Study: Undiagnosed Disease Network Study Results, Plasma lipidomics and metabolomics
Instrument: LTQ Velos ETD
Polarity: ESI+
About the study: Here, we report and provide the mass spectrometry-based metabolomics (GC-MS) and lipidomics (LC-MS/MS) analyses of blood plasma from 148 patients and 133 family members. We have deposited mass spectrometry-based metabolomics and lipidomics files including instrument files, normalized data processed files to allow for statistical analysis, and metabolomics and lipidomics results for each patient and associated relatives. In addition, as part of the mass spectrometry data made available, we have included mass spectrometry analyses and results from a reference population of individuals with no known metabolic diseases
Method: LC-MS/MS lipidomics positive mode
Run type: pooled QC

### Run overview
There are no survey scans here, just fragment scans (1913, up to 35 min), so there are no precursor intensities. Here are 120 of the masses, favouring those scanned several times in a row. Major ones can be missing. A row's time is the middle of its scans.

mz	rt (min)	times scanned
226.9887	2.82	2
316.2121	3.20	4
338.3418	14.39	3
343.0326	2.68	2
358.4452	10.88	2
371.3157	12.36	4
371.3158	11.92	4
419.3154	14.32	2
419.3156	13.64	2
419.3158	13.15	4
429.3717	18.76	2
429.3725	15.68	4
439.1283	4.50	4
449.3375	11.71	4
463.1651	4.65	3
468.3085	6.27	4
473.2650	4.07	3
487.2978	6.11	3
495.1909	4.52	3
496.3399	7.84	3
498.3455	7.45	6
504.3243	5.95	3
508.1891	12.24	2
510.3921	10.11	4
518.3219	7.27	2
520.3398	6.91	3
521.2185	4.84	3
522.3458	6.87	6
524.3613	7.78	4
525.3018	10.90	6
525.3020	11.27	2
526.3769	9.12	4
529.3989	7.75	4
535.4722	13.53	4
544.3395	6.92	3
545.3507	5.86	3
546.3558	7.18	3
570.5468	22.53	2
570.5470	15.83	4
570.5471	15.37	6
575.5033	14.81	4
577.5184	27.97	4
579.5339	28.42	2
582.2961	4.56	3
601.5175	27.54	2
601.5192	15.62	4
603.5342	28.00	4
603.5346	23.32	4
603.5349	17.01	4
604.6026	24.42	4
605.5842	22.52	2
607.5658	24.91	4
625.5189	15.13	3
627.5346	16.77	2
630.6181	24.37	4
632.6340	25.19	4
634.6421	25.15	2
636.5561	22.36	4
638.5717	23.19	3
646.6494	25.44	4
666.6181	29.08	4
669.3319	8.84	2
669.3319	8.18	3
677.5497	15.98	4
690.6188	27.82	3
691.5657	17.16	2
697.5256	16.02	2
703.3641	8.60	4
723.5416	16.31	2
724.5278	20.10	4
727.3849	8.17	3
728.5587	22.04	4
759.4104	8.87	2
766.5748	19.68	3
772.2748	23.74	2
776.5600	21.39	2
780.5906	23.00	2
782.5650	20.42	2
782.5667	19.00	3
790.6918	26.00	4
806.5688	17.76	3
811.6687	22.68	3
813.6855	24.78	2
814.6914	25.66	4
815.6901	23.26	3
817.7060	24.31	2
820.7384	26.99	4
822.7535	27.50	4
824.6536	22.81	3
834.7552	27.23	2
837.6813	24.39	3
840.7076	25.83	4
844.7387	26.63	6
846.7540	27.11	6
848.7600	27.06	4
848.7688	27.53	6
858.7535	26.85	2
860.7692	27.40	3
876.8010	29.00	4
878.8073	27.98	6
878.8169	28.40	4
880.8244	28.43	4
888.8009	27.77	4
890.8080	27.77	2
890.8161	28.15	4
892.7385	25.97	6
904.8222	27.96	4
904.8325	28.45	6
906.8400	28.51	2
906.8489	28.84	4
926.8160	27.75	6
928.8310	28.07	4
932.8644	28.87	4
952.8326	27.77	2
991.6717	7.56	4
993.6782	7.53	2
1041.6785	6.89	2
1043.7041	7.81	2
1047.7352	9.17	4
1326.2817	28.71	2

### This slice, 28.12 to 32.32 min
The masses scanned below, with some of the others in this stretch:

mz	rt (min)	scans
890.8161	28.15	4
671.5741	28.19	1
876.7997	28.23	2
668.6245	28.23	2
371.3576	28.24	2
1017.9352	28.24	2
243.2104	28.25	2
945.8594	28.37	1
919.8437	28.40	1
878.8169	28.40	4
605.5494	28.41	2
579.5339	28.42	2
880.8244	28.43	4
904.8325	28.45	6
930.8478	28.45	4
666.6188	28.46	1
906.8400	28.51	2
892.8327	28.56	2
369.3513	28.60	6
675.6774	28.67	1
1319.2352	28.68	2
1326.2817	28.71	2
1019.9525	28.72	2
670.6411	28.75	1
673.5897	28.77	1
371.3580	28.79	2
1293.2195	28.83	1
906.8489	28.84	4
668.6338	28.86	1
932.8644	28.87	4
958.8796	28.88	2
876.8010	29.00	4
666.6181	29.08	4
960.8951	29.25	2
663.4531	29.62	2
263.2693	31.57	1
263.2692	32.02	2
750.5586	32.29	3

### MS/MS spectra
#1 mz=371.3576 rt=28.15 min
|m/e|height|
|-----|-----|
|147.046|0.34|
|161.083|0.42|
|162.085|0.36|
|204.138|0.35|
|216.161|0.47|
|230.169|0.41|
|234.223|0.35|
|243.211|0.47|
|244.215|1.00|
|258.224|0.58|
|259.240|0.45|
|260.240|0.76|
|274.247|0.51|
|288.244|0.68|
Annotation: Low-mass fragments fit 161.083 C8H9N4+.

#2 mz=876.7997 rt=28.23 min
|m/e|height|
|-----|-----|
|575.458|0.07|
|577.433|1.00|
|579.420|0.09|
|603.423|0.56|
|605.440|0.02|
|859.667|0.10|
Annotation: The ion is C55H106NO6+. This scan alone may not settle the call. Some main peaks are unassigned, so the spectrum may be mixed.

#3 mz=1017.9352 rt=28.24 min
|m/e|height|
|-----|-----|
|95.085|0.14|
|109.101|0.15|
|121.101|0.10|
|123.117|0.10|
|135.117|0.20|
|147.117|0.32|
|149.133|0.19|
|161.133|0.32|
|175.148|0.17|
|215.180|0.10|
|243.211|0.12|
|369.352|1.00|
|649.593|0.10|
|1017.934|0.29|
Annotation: Low-mass fragments fit 161.133 C12H17+, 149.133 C11H17+, 147.117 C11H15+, 135.117 C10H15+, 123.117 C9H15+, 121.101 C9H13+, 109.101 C8H13+, 95.085 C7H11+.

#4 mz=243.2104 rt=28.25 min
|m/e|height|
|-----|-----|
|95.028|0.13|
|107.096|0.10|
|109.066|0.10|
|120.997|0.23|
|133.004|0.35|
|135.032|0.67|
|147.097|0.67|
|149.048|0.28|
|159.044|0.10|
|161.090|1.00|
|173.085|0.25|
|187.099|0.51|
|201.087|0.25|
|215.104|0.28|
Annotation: The ion is C18H27+. This scan alone may not settle the call. Some main peaks are unassigned, so the spectrum may be mixed.

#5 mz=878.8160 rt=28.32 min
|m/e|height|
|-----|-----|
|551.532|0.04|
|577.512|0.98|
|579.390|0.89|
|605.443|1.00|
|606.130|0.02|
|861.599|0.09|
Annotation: Best ion formula, uncertain: C55H108NO6+. Some main peaks are unassigned, so the spectrum may be mixed.

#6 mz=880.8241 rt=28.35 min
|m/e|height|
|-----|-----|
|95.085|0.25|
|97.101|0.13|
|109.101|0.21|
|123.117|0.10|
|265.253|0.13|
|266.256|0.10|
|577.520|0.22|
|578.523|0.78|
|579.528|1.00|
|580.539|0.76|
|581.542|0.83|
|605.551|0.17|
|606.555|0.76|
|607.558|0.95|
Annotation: The ion is C55H108NO6+. What was isolated is the M+2 isotope of that ion.

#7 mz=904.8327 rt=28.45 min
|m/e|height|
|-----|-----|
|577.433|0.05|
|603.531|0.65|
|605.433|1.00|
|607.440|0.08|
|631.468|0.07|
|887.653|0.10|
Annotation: Best ion formula, uncertain: C57H110NO6+. Some main peaks are unassigned, so the spectrum may be mixed.

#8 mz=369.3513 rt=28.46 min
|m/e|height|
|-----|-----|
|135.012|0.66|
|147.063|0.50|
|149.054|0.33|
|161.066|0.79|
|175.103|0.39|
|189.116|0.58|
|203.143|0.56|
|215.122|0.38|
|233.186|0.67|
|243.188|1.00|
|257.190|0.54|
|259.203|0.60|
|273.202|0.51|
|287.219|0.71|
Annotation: Best ion formula, uncertain: C27H45+. This scan alone may not settle the call. Some main peaks are unassigned, so the spectrum may be mixed.

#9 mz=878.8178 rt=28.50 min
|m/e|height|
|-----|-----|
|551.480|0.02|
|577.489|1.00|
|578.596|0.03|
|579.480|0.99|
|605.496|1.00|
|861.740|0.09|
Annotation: The ion is C55H108NO6+. This scan alone may not settle the call. Some main peaks are unassigned, so the spectrum may be mixed.

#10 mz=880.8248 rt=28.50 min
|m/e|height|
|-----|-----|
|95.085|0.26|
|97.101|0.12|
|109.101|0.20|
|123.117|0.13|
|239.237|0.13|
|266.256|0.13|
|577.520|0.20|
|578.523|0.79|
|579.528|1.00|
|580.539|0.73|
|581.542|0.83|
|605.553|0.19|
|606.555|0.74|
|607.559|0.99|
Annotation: The ion is C55H108NO6+. What was isolated is the M+2 isotope of that ion.

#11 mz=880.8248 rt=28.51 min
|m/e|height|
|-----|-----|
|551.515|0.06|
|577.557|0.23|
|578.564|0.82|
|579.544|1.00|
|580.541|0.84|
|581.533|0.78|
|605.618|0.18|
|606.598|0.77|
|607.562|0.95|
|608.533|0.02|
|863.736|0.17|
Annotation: Best ion formula, uncertain: C55H108NO6+. What was isolated is the M+2 isotope of that ion.

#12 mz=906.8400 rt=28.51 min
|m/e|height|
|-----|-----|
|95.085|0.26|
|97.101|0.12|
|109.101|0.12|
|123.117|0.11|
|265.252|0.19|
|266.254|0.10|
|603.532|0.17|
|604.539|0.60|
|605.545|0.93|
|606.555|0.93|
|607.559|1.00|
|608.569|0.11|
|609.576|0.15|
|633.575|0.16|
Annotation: Best ion formula, uncertain: C57H110NO6+. What was isolated is the M+2 isotope of that ion.

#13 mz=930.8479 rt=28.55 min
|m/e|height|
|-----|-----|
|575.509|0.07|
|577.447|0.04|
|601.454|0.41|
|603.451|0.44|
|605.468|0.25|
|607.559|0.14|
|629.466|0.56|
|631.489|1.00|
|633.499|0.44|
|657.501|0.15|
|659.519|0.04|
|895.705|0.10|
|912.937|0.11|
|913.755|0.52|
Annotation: Best ion formula, uncertain: C59H112NO6+. Some main peaks are unassigned, so the spectrum may be mixed.

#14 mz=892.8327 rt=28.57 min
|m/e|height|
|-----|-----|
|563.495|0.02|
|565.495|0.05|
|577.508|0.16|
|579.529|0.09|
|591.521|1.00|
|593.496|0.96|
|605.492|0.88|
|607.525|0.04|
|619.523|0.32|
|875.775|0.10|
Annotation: Best ion formula, uncertain: C56H110NO6+.

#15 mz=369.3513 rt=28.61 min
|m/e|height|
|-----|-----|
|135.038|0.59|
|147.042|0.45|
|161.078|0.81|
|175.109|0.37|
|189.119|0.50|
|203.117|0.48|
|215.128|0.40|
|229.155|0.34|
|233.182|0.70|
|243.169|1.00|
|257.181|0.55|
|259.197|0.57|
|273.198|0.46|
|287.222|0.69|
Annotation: The ion is C27H45+. This scan alone may not settle the call. Some main peaks are unassigned, so the spectrum may be mixed.

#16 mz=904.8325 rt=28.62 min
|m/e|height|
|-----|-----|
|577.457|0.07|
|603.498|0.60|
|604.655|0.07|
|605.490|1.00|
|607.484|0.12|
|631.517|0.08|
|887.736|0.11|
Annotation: Best ion formula, uncertain: C57H110NO6+. Some main peaks are unassigned, so the spectrum may be mixed.

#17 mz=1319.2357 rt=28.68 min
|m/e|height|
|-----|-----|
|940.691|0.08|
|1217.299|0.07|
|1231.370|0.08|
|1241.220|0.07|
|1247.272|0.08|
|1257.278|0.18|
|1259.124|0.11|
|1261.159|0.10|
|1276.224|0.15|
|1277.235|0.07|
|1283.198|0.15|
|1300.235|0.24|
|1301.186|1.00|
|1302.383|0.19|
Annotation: Best ion formula, uncertain: C90H160NO4+. Another ion of the same compound would help confirm this.

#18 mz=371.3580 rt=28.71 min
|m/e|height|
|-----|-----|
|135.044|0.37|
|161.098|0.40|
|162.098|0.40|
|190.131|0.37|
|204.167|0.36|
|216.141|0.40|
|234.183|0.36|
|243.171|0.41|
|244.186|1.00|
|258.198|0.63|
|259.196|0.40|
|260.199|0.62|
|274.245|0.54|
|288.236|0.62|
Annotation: Best ion formula, uncertain: C27H45+. What was isolated is the M+2 isotope of that ion.

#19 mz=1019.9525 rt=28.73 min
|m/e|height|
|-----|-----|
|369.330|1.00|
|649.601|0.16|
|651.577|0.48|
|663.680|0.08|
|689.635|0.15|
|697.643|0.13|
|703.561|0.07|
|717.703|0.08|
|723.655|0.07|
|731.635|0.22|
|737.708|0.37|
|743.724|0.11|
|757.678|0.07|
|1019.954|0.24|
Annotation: Best ion formula, uncertain: C72H123O2+. This scan alone may not settle the call. Some main peaks are unassigned, so the spectrum may be mixed.

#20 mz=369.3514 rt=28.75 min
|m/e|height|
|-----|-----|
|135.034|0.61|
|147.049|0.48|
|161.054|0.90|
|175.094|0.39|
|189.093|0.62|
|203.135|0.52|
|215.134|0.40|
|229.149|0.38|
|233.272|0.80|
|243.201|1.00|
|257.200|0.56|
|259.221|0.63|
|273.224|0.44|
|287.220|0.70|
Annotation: Best ion formula, uncertain: C27H45+. This scan alone may not settle the call. Some main peaks are unassigned, so the spectrum may be mixed.

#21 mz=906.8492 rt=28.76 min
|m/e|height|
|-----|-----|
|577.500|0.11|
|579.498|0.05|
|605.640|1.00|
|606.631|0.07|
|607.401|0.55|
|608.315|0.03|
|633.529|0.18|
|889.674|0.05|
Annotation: Best ion formula, uncertain: C57H112NO6+.

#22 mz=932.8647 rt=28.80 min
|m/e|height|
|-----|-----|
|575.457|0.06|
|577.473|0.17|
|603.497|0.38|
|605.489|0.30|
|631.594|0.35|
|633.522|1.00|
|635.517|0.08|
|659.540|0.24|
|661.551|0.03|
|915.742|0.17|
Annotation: Best ion formula, uncertain: C59H114NO6+. Some main peaks are unassigned, so the spectrum may be mixed.

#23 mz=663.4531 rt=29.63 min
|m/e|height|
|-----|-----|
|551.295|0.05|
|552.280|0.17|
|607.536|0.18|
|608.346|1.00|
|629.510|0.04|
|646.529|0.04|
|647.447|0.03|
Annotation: The ion is C42H64O4P+. This scan alone may not settle the call. Some main peaks are unassigned, so the spectrum may be mixed.

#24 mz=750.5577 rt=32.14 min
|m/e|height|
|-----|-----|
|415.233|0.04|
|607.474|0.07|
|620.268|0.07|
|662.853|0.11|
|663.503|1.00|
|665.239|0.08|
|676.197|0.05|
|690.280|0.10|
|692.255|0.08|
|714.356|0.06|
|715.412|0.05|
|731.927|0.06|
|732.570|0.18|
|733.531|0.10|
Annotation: Mass differences fit NH3 to 733.531. Ranked ion formulas (unconfirmed): C49H72N3O3+ 0.15.

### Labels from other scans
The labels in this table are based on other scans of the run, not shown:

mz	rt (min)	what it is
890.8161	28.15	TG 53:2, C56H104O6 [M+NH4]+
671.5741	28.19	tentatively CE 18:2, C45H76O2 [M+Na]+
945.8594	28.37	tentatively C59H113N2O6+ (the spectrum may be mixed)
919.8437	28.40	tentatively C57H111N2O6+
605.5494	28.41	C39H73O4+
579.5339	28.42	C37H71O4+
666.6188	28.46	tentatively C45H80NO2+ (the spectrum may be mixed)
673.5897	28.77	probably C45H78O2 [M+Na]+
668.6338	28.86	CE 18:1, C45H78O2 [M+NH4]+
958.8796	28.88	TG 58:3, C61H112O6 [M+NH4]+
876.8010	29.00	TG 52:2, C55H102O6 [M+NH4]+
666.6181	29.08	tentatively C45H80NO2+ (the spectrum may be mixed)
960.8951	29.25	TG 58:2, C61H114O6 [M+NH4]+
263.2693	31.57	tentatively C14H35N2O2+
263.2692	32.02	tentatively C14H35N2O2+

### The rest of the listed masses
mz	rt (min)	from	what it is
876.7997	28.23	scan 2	probably C55H106NO6+ (the spectrum may be mixed)
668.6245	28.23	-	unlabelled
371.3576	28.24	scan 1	unlabelled
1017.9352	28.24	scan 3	unlabelled
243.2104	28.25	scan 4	probably C18H27+ (the spectrum may be mixed)
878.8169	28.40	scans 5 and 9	tentatively C55H108NO6+ (the spectrum may be mixed)
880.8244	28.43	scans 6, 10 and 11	perhaps an isotope peak of C55H108NO6+
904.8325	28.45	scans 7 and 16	tentatively C57H110NO6+ (the spectrum may be mixed)
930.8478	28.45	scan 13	tentatively C59H112NO6+ (the spectrum may be mixed)
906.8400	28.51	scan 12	perhaps an isotope peak of C57H110NO6+
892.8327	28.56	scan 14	tentatively C56H110NO6+
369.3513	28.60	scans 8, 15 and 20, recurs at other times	tentatively C27H45+ (the spectrum may be mixed) (perhaps background, or a peak's tail)
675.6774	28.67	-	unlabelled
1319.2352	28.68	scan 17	tentatively C90H160NO4+
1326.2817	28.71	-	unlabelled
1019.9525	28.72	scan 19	tentatively C72H123O2+ (the spectrum may be mixed)
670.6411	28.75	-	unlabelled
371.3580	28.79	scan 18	perhaps an isotope peak of C27H45+
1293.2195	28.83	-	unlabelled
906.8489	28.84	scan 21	tentatively C57H112NO6+
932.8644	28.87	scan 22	tentatively C59H114NO6+ (the spectrum may be mixed)
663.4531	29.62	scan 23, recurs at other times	probably C42H64O4P+ (the spectrum may be mixed) (perhaps background, or a peak's tail)
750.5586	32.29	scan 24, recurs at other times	unlabelled (perhaps background, or a peak's tail)